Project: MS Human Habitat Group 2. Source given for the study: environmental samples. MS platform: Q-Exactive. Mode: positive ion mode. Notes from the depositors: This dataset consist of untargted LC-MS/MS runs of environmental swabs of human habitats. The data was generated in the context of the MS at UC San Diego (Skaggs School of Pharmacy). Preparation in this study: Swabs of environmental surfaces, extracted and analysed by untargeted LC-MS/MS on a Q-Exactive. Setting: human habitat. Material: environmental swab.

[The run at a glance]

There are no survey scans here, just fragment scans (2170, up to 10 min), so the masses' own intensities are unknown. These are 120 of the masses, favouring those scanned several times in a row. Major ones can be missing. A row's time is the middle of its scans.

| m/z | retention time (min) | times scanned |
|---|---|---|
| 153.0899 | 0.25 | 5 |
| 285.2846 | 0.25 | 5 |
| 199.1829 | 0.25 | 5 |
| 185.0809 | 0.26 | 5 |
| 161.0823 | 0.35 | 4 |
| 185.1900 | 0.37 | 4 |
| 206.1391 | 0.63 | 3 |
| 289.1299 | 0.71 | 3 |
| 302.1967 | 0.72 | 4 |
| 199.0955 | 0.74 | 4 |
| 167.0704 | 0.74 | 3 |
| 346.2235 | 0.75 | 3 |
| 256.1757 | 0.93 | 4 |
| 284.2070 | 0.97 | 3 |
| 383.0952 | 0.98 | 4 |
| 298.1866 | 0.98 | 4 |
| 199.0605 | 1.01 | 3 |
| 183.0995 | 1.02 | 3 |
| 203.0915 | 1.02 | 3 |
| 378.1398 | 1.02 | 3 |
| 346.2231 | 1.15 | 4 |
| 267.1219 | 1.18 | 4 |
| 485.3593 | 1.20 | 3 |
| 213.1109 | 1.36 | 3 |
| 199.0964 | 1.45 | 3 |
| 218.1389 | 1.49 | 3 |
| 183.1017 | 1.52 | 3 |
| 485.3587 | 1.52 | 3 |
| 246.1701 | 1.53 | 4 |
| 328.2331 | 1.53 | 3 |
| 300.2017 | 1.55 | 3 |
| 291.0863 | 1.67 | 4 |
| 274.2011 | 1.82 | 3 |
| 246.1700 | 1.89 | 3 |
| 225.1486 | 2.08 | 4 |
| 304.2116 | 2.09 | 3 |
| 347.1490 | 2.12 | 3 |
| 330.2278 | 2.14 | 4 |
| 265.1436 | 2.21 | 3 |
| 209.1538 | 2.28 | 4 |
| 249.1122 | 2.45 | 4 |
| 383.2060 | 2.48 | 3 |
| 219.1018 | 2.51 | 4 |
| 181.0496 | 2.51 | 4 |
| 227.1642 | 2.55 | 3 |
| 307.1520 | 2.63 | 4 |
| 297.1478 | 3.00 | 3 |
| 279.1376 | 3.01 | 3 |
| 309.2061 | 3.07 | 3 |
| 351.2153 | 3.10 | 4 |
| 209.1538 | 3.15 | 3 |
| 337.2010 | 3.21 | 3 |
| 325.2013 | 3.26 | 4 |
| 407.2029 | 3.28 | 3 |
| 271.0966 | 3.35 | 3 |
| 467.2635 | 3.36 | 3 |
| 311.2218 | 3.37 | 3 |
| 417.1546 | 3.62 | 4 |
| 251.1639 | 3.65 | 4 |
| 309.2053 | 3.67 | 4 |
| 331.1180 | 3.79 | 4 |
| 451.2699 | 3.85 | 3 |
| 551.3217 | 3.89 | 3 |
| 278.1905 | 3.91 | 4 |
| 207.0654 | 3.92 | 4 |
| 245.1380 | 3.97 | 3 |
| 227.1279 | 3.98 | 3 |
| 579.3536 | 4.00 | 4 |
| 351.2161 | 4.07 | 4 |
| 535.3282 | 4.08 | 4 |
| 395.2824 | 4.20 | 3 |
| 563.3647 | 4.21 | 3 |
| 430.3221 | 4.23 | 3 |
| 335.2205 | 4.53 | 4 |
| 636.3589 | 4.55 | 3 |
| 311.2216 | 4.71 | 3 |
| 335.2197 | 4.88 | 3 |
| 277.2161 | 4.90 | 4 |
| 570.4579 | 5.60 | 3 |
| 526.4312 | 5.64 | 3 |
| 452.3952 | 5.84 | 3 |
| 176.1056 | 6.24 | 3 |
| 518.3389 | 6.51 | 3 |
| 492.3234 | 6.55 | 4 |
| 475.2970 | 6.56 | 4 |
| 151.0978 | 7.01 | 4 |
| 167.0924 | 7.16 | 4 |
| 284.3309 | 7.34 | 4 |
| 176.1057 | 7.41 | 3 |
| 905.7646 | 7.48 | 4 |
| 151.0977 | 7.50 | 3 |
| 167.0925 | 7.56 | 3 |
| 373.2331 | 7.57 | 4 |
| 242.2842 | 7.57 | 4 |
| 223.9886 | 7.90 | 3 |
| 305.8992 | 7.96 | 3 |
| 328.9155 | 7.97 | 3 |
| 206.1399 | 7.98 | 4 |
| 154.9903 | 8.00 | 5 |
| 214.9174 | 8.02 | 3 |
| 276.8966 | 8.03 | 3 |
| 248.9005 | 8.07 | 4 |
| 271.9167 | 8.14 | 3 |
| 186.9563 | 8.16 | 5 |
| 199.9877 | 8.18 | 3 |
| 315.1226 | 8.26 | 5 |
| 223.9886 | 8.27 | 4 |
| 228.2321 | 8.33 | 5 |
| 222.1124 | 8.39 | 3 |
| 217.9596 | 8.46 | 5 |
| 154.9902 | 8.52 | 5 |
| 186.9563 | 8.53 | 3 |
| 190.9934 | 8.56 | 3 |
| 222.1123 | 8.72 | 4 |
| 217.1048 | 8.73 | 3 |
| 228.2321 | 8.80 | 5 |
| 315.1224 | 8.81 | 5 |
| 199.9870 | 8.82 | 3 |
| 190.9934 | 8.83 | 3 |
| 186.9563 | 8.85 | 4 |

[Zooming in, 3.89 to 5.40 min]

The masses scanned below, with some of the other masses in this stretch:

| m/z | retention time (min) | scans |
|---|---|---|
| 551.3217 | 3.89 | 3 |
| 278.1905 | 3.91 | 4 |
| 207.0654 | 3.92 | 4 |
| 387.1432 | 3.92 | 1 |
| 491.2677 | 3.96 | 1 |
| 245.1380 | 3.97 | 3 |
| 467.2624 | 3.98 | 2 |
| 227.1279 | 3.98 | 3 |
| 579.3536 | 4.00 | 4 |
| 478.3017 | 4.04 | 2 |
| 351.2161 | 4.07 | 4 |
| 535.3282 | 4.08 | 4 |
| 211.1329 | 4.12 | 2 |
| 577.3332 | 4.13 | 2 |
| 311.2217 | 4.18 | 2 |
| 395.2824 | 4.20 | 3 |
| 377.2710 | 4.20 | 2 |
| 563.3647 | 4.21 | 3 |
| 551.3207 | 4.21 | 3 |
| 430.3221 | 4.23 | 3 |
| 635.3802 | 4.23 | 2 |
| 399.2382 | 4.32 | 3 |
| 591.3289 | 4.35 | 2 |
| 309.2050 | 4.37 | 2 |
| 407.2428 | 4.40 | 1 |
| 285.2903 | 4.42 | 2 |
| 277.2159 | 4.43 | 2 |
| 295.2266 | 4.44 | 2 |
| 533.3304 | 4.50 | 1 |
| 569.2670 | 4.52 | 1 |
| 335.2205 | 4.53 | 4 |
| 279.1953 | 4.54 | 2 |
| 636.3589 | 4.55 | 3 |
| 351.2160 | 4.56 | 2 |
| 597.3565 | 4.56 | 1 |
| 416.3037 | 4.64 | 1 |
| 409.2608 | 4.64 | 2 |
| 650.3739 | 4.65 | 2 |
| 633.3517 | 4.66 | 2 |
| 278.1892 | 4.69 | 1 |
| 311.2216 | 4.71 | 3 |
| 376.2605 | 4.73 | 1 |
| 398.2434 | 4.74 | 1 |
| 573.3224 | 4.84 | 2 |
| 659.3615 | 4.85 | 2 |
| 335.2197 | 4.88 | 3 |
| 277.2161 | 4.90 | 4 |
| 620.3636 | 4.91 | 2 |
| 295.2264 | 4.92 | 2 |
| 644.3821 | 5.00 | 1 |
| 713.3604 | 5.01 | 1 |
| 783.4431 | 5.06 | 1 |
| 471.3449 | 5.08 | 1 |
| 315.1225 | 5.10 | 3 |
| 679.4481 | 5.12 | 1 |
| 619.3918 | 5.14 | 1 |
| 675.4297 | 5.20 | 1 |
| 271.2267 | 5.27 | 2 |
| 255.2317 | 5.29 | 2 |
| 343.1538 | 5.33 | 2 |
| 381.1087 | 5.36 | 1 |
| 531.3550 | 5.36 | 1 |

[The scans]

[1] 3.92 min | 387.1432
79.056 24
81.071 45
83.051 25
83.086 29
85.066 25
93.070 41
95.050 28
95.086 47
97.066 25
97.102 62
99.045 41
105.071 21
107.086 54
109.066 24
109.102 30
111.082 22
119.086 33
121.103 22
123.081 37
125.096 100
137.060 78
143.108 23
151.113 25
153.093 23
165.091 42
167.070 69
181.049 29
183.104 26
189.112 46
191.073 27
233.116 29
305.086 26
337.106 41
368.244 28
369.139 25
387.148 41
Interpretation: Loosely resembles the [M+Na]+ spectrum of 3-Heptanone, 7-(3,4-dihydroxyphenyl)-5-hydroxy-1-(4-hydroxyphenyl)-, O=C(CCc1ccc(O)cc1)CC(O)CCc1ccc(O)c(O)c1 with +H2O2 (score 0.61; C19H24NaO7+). Candidate ion formulas, none certain: C21H23O7+, score 0.80. If right, neutral C21H22O7, [M+H]+. If C21H23O7+: assigned ions: 337.106 C20H17O5+, 189.112 C9H17O4+, 181.049 C9H9O4+, 167.070 C9H11O3+, 165.091 C10H13O2+, 137.060 C8H9O2+, 119.086 C9H11+, 109.102 C8H13+, 107.086 C8H11+, 99.045 C5H7O2+, 97.102 C7H13+, 95.086 C7H11+, 95.050 C6H7O+, 93.070 C7H9+, 83.086 C6H11+, 81.071 C6H9+.

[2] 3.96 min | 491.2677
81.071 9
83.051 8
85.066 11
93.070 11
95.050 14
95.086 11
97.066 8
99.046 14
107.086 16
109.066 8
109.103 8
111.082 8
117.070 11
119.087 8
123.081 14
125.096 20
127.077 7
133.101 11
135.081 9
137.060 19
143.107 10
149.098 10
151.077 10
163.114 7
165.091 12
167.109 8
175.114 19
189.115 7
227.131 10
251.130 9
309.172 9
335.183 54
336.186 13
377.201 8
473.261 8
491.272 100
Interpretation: Small ions: 133.101 C10H13+, 117.070 C9H9+, 107.086 C8H11+, 95.086 C7H11+, 95.050 C6H7O+, 93.070 C7H9+, 85.066 C5H9O+, 81.071 C6H9+.

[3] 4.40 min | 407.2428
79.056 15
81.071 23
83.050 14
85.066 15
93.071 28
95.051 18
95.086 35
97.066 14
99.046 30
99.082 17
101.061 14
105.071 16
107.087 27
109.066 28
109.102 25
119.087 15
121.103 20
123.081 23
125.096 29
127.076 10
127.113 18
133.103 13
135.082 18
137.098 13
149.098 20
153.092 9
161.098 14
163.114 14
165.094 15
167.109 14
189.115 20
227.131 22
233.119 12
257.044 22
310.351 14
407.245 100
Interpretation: Ion formula probably C23H35O6+. Another ion of the same compound would help confirm this.

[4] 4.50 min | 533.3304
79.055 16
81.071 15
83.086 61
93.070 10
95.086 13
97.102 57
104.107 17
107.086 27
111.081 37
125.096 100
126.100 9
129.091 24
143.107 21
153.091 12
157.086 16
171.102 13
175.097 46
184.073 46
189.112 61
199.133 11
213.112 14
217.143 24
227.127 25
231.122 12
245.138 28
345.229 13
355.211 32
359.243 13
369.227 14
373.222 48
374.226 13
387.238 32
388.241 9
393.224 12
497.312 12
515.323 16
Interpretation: Small ions: 129.091 C7H13O2+, 111.081 C7H11O+, 107.086 C8H11+, 104.107 C5H14NO+, 97.102 C7H13+, 95.086 C7H11+, 93.070 C7H9+, 83.086 C6H11+, 81.071 C6H9+, 79.055 C6H7+.

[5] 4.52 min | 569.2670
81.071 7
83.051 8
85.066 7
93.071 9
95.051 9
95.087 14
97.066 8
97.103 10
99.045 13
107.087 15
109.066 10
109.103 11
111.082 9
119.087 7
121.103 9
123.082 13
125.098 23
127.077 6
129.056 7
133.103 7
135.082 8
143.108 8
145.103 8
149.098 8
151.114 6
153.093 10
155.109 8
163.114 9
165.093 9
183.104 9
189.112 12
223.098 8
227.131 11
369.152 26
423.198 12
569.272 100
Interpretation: Small ions: 99.045 C5H7O2+.

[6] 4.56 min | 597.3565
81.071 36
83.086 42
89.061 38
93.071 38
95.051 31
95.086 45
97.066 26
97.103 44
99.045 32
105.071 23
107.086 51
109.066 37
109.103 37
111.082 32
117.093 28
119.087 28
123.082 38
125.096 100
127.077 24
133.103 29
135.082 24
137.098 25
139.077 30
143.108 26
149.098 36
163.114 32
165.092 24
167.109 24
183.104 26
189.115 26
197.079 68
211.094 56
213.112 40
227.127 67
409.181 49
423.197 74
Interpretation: Small ions: 107.086 C8H11+, 95.086 C7H11+, 83.086 C6H11+.

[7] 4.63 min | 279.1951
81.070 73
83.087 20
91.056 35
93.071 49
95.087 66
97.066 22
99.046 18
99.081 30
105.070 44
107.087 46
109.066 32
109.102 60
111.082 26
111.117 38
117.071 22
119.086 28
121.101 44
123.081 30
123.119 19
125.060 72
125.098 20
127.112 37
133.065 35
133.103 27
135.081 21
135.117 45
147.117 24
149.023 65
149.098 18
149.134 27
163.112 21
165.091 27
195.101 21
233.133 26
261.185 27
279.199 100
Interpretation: Mass differences fit H2O to 261.185. Small ions: 147.117 C11H15+, 135.117 C10H15+, 125.060 C7H9O2+, 119.086 C9H11+, 111.117 C8H15+, 109.102 C8H13+, 105.070 C8H9+, 99.081 C6H11O+, 81.070 C6H9+.

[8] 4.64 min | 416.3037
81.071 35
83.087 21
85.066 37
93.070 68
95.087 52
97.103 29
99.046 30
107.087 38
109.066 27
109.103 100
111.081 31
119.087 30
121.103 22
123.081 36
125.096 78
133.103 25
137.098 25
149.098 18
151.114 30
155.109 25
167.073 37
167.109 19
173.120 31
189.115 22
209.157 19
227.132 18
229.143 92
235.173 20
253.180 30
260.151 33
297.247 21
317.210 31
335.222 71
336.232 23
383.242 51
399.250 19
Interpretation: Small ions: 111.081 C7H11O+, 93.070 C7H9+, 81.071 C6H9+.

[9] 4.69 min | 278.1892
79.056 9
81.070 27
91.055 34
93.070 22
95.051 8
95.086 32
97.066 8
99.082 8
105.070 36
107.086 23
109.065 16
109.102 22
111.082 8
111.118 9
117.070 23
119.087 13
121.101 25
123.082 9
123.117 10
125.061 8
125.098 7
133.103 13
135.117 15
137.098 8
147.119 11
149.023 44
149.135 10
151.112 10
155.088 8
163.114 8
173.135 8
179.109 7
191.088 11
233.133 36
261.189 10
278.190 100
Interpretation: The ion is C20H24N+. Confidence 1.00.
Assigned peaks: 81.070 C6H9+ (loss of C14H15N) | 91.055 C7H7+ (loss of C13H17N) | 93.070 C7H9+ (loss of C13H15N) | 95.086 C7H11+ (loss of C13H13N) | 105.070 C8H9+ (loss of C12H15N) | 107.086 C8H11+ (loss of C12H13N) | 109.102 C8H13+ (loss of C12H11N) | 117.070 C9H9+ (loss of C11H15N) | 123.117 C9H15+ (loss of C11H9N) | 135.117 C10H15+ (loss of C10H9N) | 233.133 C18H17+ (loss of C2H7N) | 278.190 precursor

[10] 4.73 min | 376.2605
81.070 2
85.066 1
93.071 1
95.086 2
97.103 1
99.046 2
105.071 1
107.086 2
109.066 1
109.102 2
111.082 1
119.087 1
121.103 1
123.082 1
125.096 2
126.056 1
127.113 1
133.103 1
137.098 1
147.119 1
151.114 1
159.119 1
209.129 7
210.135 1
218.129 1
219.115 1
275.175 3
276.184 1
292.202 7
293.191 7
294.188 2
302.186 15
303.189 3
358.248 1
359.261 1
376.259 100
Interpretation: [M+H]+ of C21H33N3O3; best candidate, uncertain: CC(C)(C)C(=O)Nc1cc(NC(=O)C(C)(C)C)cc(NC(=O)C(C)(C)C)c1. Confidence 0.61.
Structure candidates for C21H33N3O3 [M+H]+, most likely first: 61% CC(C)(C)C(=O)Nc1cc(NC(=O)C(C)(C)C)cc(NC(=O)C(C)(C)C)c1 | 4% N-[3,5-bis(2-methylbutanoylamino)phenyl]-2-methylbutanamide, CCC(C)C(=O)Nc1cc(NC(=O)C(C)CC)cc(NC(=O)C(C)CC)c1 | 35% not listed
Assigned peaks: 81.070 C6H9+ | 95.086 C7H11+ | 107.086 C8H11+ | 109.102 C8H13+ | 209.129 C11H17N2O2+ (loss of C10H17NO) | 218.129 C12H16N3O+ (loss of C9H18O2) | 275.175 C16H23N2O2+ (loss of C5H11NO) | 292.202 C16H26N3O2+ (loss of C5H8O) | 302.186 C17H24N3O2+ (loss of C4H10O) | 358.248 C21H32N3O2+ (loss of H2O) | 376.259 precursor

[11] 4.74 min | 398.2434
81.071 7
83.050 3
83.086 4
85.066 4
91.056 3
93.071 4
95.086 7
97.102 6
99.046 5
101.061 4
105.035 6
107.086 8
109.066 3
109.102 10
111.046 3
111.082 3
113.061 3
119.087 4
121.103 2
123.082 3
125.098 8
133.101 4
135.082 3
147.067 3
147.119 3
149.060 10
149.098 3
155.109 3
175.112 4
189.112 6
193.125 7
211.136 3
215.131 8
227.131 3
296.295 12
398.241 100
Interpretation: Comes out with scan 10, and the two masses fit one molecule, C21H33N3O3, as [M+H]+ there and [M+Na]+ here. That would make the ion C21H33N3NaO3+.

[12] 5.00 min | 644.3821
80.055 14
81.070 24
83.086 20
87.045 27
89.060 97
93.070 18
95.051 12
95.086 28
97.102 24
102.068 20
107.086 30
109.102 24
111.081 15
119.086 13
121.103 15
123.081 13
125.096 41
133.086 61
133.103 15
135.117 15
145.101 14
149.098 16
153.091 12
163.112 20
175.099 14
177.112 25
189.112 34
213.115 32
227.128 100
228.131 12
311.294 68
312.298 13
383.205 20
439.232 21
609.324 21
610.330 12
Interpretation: Candidate ion formulas, none certain: C36H54NO9+, score 0.09. Small ions: 145.101 C11H13+, 135.117 C10H15+, 133.086 C6H13O3+, 119.086 C9H11+, 111.081 C7H11O+, 109.102 C8H13+, 107.086 C8H11+, 97.102 C7H13+, 95.086 C7H11+, 93.070 C7H9+, 89.060 C4H9O2+, 87.045 C4H7O2+, 83.086 C6H11+, 81.070 C6H9+.

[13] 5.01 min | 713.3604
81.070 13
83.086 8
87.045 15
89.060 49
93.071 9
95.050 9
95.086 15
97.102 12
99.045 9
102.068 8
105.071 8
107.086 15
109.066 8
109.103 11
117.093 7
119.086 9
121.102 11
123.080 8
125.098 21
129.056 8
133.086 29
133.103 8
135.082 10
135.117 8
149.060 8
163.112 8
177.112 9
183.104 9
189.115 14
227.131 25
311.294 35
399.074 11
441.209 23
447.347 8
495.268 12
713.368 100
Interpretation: Small ions: 135.117 C10H15+, 133.086 C6H13O3+, 119.086 C9H11+, 107.086 C8H11+, 105.071 C8H9+, 99.045 C5H7O2+, 97.102 C7H13+, 95.086 C7H11+, 95.050 C6H7O+, 89.060 C4H9O2+, 83.086 C6H11+, 81.070 C6H9+.

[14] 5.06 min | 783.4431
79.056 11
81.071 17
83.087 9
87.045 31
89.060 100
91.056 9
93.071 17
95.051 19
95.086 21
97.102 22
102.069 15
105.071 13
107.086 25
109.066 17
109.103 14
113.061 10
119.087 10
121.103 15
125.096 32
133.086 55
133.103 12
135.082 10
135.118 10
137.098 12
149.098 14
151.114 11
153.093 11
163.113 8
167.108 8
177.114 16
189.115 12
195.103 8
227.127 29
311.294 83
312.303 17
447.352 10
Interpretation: Small ions: 107.086 C8H11+, 97.102 C7H13+, 95.086 C7H11+, 89.060 C4H9O2+, 87.045 C4H7O2+.

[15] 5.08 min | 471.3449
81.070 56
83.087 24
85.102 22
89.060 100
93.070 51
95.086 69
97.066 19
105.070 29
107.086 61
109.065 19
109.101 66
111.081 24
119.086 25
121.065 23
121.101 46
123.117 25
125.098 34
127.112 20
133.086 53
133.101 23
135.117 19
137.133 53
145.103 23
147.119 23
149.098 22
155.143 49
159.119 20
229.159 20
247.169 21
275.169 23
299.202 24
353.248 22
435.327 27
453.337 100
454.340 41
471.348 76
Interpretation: Likely formula C30H46O4 ([M+H]+, ion C30H47O4+). Confidence 0.90.
Assigned peaks: 81.070 C6H9+ | 85.102 C6H13+ | 93.070 C7H9+ | 95.086 C7H11+ | 105.070 C8H9+ | 107.086 C8H11+ | 109.065 C7H9O+ | 109.101 C8H13+ | 111.081 C7H11O+ | 119.086 C9H11+ | 121.065 C8H9O+ | 123.117 C9H15+ | 127.112 C8H15O+ | 133.101 C10H13+ | 135.117 C10H15+ | 137.133 C10H17+ | 155.143 C10H19O+ | 229.159 C16H21O+ | 247.169 C16H23O2+ | 299.202 C20H27O2+ (loss of C10H20O2) | 353.248 C24H33O2+ (loss of C6H14O2) | 435.327 C30H43O2+ (loss of 2 H2O) | 453.337 C30H45O3+ (loss of H2O) | 471.348 precursor

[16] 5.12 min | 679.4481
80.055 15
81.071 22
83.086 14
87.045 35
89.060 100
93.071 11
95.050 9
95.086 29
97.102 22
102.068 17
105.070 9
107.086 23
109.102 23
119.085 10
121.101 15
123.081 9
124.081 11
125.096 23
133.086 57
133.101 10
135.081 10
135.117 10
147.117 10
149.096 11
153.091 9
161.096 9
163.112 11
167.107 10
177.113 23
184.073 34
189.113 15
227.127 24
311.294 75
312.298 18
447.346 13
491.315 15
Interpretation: Small ions: 147.117 C11H15+, 135.117 C10H15+, 133.101 C10H13+, 133.086 C6H13O3+, 119.085 C9H11+, 109.102 C8H13+, 107.086 C8H11+, 105.070 C8H9+, 97.102 C7H13+, 95.086 C7H11+, 95.050 C6H7O+, 93.071 C7H9+, 89.060 C4H9O2+, 87.045 C4H7O2+, 83.086 C6H11+, 81.071 C6H9+.

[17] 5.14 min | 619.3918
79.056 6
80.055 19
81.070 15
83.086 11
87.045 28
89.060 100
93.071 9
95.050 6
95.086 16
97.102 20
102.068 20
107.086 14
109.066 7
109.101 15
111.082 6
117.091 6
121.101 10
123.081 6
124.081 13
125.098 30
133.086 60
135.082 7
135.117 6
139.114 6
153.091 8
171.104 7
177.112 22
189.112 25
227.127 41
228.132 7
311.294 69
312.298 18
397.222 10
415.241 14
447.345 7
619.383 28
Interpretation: Small ions: 135.117 C10H15+, 133.086 C6H13O3+, 117.091 C6H13O2+, 109.101 C8H13+, 107.086 C8H11+, 97.102 C7H13+, 95.086 C7H11+, 89.060 C4H9O2+, 87.045 C4H7O2+, 83.086 C6H11+, 81.070 C6H9+.

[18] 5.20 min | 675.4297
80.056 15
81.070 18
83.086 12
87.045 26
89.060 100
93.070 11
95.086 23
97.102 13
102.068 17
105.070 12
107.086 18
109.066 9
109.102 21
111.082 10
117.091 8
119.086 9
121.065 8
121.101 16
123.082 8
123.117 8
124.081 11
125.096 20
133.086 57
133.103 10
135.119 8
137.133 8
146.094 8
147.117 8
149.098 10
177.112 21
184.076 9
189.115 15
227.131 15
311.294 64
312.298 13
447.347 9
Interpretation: Small ions: 147.117 C11H15+, 137.133 C10H17+, 123.117 C9H15+, 121.065 C8H9O+, 119.086 C9H11+, 117.091 C6H13O2+, 109.102 C8H13+, 107.086 C8H11+, 105.070 C8H9+, 97.102 C7H13+, 95.086 C7H11+, 93.070 C7H9+, 89.060 C4H9O2+, 87.045 C4H7O2+, 83.086 C6H11+, 81.070 C6H9+.

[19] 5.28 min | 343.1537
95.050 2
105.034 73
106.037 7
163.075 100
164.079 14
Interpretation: [M+H]+ of C20H22O5; best candidate, uncertain: Di(propylene glycol) dibenzoate, CC(COCC(C)OC(=O)c1ccccc1)OC(=O)c1ccccc1. Confidence 0.61.
Structure candidates for C20H22O5 [M+H]+, most likely first: 61% Di(propylene glycol) dibenzoate, CC(COCC(C)OC(=O)c1ccccc1)OC(=O)c1ccccc1 | 11% 2-(2-benzoyloxypropoxy)propyl benzoate, CC(COC(=O)c1ccccc1)OCC(C)OC(=O)c1ccccc1 | 10% 3-(3-benzoyloxypropoxy)propyl benzoate, O=C(OCCCOCCCOC(=O)c1ccccc1)c1ccccc1 | 9% 2-(1-benzoyloxypropan-2-yloxy)propyl benzoate, CC(COC(=O)c1ccccc1)OC(C)COC(=O)c1ccccc1 | 9% not listed
Assigned peaks: 105.034 C7H5O+ | 163.075 C10H11O2+ (loss of C10H12O3)

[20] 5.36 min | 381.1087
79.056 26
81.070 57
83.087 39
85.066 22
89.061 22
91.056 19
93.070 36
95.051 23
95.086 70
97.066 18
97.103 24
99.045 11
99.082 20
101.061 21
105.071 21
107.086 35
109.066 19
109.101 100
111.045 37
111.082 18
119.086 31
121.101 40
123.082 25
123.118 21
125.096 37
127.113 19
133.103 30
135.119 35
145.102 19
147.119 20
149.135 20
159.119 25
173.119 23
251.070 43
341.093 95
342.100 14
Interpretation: Comes out with scan 19, and together they fit one molecule, C20H22O5, as [M+H]+ there and [M+K]+ here. Going by this scan only: Small ions: 119.086 C9H11+, 111.045 C6H7O2+, 109.101 C8H13+, 107.086 C8H11+, 95.086 C7H11+, 93.070 C7H9+, 81.070 C6H9+.

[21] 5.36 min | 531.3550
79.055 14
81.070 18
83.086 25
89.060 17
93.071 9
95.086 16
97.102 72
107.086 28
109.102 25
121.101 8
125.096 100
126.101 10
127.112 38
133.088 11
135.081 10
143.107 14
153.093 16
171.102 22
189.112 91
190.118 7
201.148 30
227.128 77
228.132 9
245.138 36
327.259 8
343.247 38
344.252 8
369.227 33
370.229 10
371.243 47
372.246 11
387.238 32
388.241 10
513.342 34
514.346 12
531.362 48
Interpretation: Ion formula probably C28H51O9+.
Assigned peaks: 79.055 C6H7+ | 81.070 C6H9+ | 83.086 C6H11+ | 89.060 C4H9O2+ | 95.086 C7H11+ | 97.102 C7H13+ | 107.086 C8H11+ | 109.102 C8H13+ | 127.112 C8H15O+ | 143.107 C8H15O2+ | 171.102 C9H15O3+ | 189.112 C9H17O4+ | 201.148 C11H21O3+ | 227.128 C12H19O4+ | 245.138 C12H21O5+ | 343.247 C19H35O5+ (loss of C9H16O4) | 369.227 C20H33O6+ (loss of C8H18O3) | 371.243 C20H35O6+ (loss of C8H16O3) | 387.238 C20H35O7+ (loss of C8H16O2) | 513.342 C28H49O8+ (loss of H2O)

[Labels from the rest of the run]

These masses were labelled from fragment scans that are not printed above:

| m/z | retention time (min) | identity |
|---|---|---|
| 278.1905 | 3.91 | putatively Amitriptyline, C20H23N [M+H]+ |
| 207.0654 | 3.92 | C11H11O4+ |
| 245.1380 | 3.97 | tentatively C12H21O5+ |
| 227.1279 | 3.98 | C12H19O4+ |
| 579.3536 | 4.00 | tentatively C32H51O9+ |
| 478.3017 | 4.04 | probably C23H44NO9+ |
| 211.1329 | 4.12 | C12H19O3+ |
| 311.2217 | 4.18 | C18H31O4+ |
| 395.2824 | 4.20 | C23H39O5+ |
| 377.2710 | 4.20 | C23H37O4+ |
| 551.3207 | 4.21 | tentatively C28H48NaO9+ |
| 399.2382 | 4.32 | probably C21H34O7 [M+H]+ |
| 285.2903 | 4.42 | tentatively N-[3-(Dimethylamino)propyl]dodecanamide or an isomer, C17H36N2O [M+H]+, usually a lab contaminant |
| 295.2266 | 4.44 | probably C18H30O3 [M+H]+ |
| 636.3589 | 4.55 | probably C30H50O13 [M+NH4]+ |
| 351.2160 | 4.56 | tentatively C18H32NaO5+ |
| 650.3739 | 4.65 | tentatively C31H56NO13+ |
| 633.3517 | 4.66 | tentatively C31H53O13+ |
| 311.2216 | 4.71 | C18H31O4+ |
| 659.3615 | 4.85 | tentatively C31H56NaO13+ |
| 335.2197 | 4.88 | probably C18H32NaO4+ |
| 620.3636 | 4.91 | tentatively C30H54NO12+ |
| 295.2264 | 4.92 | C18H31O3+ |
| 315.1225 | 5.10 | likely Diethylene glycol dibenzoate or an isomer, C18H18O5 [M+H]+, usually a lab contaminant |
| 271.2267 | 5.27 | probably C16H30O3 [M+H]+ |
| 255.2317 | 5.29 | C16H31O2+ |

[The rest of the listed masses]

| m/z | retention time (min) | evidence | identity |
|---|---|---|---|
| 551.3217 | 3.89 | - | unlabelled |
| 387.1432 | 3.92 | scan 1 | unlabelled |
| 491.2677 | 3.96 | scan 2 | unlabelled |
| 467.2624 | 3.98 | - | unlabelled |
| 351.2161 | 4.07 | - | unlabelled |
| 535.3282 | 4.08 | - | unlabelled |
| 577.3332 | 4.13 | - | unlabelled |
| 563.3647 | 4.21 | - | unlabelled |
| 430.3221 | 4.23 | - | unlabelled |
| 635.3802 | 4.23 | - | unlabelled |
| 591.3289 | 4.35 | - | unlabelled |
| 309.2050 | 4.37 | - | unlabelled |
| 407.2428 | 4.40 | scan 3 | tentatively C23H35O6+ |
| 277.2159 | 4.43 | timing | probably [M+H-H2O]+ of the molecule that gives 295.2266 (C18H30O3) |
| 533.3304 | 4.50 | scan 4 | unlabelled |
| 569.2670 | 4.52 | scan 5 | unlabelled |
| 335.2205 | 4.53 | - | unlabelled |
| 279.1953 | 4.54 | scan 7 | unlabelled |
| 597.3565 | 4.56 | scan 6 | unlabelled |
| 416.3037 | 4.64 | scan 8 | unlabelled |
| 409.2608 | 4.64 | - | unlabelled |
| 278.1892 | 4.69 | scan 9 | C20H24N+ |
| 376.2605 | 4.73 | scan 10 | tentatively CC(C)(C)C(=O)Nc1cc(NC(=O)C(C)(C)C)cc(NC(=O)C(C)(C)C)c1, C21H33N3O3 [M+H]+, usually a lab contaminant |
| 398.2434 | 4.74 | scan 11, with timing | probably [M+Na]+ of the molecule that gives 376.2605 (C21H33N3O3), usually a lab contaminant |
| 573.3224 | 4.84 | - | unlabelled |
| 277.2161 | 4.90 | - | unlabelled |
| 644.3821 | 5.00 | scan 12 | unlabelled |
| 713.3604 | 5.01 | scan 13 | unlabelled |
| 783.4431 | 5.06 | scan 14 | unlabelled |
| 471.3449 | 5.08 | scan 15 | probably C30H46O4 [M+H]+ |
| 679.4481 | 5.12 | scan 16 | unlabelled |
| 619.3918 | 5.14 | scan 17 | unlabelled |
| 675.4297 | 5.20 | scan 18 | unlabelled |
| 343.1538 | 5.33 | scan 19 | tentatively Di(propylene glycol) dibenzoate, C20H22O5 [M+H]+, usually a lab contaminant |
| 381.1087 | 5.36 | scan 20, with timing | probably [M+K]+ of the molecule that gives 343.1538 (tentatively Di(propylene glycol) dibenzoate), usually a lab contaminant |
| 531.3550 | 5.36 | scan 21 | tentatively C28H51O9+ |

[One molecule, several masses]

- At 4.44 min, 2 masses probably come from one molecule, C18H30O3: 295.2266 [M+H]+ and 277.2159 [M+H-H2O]+.
- At 4.73 min, 2 masses probably come from one molecule, tentatively CC(C)(C)C(=O)Nc1cc(NC(=O)C(C)(C)C)cc(NC(=O)C(C)(C)C)c1 (C21H33N3O3), usually a lab contaminant: 376.2605 [M+H]+ and 398.2434 [M+Na]+.
- At 5.33 min, 2 masses probably come from one molecule, tentatively Di(propylene glycol) dibenzoate (C20H22O5), usually a lab contaminant: 343.1538 [M+H]+ and 381.1087 [M+K]+.